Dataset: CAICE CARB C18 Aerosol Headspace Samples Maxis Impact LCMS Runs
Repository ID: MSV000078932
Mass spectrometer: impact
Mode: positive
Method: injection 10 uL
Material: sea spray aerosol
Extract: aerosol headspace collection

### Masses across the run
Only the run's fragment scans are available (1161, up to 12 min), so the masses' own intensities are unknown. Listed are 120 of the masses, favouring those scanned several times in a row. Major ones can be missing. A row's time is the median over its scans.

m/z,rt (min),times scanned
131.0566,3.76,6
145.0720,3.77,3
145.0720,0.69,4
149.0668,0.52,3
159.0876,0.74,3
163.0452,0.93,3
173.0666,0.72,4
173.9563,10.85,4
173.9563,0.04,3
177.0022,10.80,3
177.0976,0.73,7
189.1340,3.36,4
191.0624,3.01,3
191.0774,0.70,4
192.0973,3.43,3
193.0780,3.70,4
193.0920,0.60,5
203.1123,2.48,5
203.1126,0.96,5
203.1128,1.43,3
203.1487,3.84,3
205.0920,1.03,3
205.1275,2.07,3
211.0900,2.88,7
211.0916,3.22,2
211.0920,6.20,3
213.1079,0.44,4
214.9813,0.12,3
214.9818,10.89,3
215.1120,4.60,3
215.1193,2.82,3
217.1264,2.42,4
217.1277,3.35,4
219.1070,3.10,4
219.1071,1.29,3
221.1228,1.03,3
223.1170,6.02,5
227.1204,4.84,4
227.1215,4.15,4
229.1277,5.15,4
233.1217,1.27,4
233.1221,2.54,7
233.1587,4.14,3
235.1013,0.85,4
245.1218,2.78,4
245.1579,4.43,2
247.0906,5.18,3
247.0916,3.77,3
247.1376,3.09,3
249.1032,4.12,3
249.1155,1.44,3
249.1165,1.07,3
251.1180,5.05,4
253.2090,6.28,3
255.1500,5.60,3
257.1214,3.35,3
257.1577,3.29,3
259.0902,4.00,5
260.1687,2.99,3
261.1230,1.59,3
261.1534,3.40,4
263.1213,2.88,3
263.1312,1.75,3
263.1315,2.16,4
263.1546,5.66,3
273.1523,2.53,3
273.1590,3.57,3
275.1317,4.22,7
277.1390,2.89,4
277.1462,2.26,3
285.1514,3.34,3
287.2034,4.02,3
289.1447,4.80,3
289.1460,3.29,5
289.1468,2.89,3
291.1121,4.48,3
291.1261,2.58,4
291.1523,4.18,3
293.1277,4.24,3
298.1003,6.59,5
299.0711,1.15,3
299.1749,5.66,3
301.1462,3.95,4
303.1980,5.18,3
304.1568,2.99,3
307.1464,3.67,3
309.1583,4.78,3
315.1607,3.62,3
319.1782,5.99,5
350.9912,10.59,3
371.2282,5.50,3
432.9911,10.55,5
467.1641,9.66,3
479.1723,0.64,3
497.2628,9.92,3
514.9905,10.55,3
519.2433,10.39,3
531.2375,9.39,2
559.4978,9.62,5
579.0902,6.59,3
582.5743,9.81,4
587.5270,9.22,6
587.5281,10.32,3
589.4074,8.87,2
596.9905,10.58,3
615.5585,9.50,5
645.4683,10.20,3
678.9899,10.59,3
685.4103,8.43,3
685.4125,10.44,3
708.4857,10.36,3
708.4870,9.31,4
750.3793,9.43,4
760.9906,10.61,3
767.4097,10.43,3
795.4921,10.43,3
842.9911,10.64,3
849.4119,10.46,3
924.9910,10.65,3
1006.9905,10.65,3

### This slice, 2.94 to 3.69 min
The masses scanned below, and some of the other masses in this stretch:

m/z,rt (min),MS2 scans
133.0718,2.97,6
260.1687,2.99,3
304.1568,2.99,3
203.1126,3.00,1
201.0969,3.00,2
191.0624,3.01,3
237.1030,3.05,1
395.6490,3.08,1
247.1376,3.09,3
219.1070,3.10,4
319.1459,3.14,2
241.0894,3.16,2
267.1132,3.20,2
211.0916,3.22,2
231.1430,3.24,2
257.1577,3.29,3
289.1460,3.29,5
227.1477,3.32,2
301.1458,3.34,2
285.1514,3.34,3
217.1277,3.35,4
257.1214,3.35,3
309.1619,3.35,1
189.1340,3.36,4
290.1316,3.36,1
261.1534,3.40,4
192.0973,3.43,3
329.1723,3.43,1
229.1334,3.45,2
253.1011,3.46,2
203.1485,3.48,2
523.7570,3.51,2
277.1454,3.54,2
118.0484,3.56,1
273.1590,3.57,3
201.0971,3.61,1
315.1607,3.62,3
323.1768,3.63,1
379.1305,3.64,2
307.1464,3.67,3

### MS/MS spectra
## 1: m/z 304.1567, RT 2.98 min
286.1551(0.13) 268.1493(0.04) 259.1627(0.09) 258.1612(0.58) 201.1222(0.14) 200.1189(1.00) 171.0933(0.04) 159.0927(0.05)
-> Ion formula probably C17H23ClN3+.

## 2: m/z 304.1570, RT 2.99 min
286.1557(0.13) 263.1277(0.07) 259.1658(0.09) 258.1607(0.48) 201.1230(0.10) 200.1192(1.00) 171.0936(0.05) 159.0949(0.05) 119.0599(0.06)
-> Ion formula probably C17H23ClN3+.
Peaks:
  119.0599 C7H7N2+
  159.0949 C9H16Cl+

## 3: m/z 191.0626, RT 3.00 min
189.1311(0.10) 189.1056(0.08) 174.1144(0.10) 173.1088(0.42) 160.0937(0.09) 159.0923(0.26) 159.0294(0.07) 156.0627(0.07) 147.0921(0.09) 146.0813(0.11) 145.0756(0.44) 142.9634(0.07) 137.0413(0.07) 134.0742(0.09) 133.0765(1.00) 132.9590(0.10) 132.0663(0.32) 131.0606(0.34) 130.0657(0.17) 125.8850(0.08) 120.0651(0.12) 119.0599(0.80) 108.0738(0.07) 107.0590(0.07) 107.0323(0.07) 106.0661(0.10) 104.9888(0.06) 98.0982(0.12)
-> Ion formula probably C10H11N2S+.
Peaks:
  106.0661 C7H8N+
  107.0590 C6H7N2+
  119.0599 C7H7N2+
  130.0657 C9H8N+
  133.0765 C8H9N2+
  137.0413 C8H9S+
  147.0921 C9H11N2+
  159.0923 C10H11N2+
Structure candidates for C10H10N2S [M+H]+, most likely first:
  3-(1H-benzimidazol-2-yl)propanethial, S=CCCc1nc2ccccc2[nH]1 0.21
  3,4-dihydro-1H-[1,3]thiazino[3,4-a]benzimidazole, c1ccc2c(c1)nc1n2CSCC1 0.03
  other 0.76

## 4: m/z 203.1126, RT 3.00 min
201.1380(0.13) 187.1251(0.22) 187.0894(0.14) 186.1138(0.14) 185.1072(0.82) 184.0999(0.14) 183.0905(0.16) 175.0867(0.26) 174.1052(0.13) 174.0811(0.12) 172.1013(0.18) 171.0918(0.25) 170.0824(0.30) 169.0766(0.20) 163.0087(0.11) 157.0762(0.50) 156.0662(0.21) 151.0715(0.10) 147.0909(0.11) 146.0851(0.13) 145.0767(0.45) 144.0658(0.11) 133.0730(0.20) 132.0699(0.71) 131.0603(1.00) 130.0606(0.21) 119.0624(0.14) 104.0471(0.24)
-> No confident match or formula.

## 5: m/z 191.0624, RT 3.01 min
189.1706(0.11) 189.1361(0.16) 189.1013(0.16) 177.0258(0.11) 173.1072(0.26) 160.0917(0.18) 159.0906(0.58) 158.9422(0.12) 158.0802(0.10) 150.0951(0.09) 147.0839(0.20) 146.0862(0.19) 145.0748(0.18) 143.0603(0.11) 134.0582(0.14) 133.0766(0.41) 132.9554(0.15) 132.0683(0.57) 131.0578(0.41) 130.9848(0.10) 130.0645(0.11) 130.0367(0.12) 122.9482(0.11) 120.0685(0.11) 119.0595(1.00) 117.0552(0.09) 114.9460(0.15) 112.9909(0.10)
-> Losses from the precursor: CH4S to 143.0603. Candidate ion formulas, none certain: C10H11N2S+ 0.58. Top candidate: [M+H]+ of C10H10N2S. Under C10H11N2S+: peaks explained: 159.0906 C10H11N2+, 143.0603 C9H7N2+, 133.0766 C8H9N2+, 130.0645 C9H8N+, 119.0595 C7H7N2+.

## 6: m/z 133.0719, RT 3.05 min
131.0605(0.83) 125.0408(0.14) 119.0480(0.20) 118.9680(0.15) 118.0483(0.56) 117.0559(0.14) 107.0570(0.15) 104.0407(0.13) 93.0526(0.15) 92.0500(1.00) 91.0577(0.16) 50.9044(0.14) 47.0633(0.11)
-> Fragments with one fitting formula: 118.0483 C4H8NO3+.

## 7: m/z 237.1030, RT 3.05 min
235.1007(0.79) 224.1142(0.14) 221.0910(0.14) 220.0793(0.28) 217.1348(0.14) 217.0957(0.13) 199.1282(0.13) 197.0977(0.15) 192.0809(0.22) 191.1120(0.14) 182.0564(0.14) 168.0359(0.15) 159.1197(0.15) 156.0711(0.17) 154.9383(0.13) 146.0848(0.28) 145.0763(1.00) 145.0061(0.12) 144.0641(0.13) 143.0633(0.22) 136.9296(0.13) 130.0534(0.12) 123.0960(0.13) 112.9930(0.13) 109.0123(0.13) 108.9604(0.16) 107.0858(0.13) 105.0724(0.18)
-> Losses from the precursor: NH3 to 220.0793, CH3NO to 192.0809.

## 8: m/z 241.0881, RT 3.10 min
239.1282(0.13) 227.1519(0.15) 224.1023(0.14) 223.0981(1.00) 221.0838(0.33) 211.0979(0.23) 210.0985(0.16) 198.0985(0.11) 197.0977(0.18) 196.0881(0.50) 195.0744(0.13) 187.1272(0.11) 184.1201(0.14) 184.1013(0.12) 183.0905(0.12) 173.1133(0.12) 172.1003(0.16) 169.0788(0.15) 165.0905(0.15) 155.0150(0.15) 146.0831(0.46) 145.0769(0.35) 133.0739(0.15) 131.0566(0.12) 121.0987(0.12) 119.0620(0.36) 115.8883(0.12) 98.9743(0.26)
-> Losses from the precursor: HF to 221.0838, CO2 to 197.0977.

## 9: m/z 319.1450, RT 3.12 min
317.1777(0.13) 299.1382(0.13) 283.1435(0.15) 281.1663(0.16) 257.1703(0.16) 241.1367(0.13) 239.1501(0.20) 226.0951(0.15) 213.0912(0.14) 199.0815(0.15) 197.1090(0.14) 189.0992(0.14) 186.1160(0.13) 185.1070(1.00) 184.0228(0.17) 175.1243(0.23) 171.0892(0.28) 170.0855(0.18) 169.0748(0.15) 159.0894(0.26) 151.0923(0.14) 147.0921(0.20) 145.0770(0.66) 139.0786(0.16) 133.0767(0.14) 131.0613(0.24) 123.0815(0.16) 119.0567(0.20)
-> Losses from the precursor: HF to 299.1382.

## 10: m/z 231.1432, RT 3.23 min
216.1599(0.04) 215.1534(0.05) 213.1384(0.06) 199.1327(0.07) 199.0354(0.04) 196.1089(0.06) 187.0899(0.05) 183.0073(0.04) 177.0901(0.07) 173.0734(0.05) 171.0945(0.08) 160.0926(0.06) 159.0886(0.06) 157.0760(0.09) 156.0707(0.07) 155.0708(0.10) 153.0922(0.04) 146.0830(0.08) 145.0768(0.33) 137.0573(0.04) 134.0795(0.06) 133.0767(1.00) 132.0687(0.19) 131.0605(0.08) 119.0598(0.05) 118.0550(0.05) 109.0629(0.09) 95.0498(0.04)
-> Candidate ion formulas, none certain: C9H19N4O3+ 0.14.

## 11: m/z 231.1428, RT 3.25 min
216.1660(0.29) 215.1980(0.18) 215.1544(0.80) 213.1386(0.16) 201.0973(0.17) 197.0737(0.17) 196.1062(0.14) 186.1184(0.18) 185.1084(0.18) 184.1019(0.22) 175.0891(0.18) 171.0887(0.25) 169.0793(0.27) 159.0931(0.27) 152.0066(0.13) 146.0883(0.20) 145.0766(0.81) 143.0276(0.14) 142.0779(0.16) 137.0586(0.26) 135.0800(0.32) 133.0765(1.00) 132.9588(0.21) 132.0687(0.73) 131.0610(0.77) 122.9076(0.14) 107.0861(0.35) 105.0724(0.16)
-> Losses from the precursor: H2O + NH3 to 196.1062.

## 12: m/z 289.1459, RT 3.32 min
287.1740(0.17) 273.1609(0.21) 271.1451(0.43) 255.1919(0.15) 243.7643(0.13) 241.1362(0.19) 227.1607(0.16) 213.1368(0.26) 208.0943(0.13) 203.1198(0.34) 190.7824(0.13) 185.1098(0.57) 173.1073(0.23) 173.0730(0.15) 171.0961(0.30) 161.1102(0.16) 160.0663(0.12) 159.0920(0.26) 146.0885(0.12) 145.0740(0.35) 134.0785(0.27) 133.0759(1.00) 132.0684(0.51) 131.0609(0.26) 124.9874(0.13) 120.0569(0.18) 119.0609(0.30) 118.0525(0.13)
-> Unknown.

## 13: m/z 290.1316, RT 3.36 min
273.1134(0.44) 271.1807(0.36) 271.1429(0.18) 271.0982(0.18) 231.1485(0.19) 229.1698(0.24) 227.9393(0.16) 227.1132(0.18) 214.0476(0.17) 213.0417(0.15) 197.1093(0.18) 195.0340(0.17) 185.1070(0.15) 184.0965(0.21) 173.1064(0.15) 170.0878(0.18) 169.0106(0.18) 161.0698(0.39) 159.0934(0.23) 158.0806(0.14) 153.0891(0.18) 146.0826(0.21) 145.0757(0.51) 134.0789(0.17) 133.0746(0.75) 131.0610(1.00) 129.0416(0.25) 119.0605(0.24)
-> Candidate ion formulas, none certain: C15H20N3OS+ 0.28.

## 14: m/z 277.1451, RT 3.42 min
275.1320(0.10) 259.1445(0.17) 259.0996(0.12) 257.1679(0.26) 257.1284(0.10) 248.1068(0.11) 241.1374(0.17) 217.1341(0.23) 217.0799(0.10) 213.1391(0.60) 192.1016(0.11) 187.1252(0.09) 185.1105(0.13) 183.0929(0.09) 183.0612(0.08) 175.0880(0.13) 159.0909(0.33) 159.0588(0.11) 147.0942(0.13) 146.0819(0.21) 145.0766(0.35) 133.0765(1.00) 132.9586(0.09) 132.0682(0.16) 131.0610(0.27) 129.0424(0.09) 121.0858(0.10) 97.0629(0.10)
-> Unassigned.

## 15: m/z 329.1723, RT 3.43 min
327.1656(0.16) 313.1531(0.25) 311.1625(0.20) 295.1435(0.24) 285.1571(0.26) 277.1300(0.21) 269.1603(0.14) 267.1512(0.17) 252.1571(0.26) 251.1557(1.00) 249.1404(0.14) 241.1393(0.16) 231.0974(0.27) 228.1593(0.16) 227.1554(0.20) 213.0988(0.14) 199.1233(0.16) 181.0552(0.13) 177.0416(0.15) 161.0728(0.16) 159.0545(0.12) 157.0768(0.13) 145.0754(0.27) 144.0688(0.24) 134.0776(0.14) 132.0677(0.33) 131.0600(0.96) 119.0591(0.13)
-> Ion formula probably C20H25O4+. The call may need more than this one scan. Much of the strong signal is not assigned to this ion.

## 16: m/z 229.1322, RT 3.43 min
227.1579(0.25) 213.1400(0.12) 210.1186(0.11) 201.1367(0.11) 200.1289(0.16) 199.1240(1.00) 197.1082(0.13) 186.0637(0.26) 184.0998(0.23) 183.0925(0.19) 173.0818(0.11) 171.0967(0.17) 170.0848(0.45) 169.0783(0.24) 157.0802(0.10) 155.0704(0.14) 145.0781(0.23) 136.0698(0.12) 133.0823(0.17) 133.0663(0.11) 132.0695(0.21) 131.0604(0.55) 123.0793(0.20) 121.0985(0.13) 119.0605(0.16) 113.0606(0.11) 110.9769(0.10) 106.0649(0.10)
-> Ion formula probably C14H17N2O+.
Peaks:
  106.0649 C7H8N+
  119.0605 C7H7N2+
  123.0793 C8H11O+
  183.0925 C12H11N2+
  197.1082 C13H13N2+
  199.1240 C13H15N2+
  201.1367 C13H17N2+

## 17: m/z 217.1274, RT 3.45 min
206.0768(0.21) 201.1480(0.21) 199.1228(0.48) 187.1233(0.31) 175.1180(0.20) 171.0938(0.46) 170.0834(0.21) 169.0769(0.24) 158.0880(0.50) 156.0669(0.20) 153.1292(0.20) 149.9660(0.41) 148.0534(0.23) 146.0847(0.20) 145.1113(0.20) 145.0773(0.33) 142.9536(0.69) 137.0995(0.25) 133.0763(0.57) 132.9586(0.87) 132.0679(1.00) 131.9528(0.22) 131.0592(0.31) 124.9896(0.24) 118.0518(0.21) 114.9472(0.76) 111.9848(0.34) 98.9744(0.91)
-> Losses from the precursor: C2H2O to 175.1180. Fragments with one fitting formula: 153.1292 C10H17O+.

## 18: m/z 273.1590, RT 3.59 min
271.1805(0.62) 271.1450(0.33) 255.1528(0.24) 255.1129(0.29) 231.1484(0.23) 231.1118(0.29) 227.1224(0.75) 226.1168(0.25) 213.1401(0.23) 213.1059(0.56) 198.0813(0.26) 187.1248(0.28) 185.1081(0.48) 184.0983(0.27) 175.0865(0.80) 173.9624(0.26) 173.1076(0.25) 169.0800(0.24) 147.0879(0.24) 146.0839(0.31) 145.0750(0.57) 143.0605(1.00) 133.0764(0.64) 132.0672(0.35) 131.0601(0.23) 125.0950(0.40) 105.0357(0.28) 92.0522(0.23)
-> Losses from the precursor: C2H2O to 231.1484, C3H6 to 231.1118, C2H4O2 to 213.1401.

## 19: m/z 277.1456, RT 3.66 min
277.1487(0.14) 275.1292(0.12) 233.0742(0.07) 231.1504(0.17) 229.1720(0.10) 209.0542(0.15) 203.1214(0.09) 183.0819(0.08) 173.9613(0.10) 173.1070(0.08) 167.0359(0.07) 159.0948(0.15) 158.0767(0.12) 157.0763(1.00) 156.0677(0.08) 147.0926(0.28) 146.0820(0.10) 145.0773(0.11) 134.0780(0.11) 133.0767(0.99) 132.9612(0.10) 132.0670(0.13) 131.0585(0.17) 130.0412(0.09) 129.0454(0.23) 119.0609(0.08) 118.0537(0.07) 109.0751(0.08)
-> Candidate ion formulas, none certain: C16H22ClN2+ 0.44.

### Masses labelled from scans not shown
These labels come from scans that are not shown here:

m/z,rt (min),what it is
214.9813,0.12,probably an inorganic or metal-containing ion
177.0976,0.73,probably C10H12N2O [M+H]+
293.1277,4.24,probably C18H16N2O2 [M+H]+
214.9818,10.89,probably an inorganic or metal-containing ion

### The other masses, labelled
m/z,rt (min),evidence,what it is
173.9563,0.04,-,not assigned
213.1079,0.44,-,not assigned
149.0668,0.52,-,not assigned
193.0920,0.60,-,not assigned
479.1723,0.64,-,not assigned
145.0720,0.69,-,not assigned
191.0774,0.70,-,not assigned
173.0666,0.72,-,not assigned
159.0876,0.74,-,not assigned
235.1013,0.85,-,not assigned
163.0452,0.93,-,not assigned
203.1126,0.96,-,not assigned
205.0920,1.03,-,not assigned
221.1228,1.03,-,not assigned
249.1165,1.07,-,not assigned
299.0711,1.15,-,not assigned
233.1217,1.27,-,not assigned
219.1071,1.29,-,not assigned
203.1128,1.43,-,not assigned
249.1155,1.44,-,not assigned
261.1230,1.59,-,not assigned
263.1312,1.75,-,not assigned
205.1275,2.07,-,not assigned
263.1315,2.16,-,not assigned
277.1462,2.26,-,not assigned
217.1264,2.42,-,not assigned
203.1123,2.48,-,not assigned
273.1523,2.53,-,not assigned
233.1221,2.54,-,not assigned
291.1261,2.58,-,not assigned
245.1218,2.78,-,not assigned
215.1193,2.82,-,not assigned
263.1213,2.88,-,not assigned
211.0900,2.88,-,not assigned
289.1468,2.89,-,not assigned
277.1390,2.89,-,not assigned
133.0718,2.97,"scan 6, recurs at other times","not assigned (perhaps background, or a peak's tail)"
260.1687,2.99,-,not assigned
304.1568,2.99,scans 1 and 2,tentatively C17H23ClN3+
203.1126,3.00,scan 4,not assigned
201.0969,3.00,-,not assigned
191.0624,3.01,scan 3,tentatively C10H11N2S+
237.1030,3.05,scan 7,not assigned
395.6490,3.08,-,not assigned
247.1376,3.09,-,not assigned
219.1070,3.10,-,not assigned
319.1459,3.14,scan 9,not assigned
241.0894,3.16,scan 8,not assigned
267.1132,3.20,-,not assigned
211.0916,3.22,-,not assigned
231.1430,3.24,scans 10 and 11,not assigned
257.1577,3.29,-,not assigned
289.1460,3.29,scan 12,not assigned
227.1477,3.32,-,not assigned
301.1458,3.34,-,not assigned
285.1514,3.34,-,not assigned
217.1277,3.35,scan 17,not assigned
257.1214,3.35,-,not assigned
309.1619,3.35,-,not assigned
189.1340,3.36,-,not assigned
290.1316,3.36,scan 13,not assigned
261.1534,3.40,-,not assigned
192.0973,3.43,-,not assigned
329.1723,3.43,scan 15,tentatively C20H25O4+ (the spectrum may be mixed)
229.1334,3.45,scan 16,tentatively C14H17N2O+
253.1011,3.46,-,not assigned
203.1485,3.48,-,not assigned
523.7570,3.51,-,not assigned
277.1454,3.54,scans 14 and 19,not assigned
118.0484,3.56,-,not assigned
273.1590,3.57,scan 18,not assigned
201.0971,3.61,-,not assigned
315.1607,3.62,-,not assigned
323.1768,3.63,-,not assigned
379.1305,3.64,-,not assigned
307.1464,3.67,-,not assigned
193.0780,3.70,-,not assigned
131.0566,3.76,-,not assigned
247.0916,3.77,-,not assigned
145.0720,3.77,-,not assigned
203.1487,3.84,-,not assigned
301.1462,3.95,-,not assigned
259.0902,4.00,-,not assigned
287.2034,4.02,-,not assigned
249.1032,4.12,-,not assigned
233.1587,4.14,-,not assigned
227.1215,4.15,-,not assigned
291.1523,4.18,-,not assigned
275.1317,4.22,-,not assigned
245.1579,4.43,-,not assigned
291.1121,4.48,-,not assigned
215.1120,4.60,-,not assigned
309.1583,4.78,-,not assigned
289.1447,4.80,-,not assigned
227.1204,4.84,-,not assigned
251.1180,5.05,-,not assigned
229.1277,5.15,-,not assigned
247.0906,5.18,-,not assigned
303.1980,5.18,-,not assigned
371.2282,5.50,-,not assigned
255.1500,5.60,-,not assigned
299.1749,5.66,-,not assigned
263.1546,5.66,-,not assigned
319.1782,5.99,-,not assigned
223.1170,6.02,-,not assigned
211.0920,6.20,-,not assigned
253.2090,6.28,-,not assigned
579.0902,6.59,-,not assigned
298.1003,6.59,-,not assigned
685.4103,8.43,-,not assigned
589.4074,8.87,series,"likely an ethoxylated polymer, one of a series 44.026 Da apart in neutral mass"
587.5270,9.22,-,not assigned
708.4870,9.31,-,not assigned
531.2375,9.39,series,"likely an ethoxylated polymer, one of a series 44.026 Da apart in neutral mass"
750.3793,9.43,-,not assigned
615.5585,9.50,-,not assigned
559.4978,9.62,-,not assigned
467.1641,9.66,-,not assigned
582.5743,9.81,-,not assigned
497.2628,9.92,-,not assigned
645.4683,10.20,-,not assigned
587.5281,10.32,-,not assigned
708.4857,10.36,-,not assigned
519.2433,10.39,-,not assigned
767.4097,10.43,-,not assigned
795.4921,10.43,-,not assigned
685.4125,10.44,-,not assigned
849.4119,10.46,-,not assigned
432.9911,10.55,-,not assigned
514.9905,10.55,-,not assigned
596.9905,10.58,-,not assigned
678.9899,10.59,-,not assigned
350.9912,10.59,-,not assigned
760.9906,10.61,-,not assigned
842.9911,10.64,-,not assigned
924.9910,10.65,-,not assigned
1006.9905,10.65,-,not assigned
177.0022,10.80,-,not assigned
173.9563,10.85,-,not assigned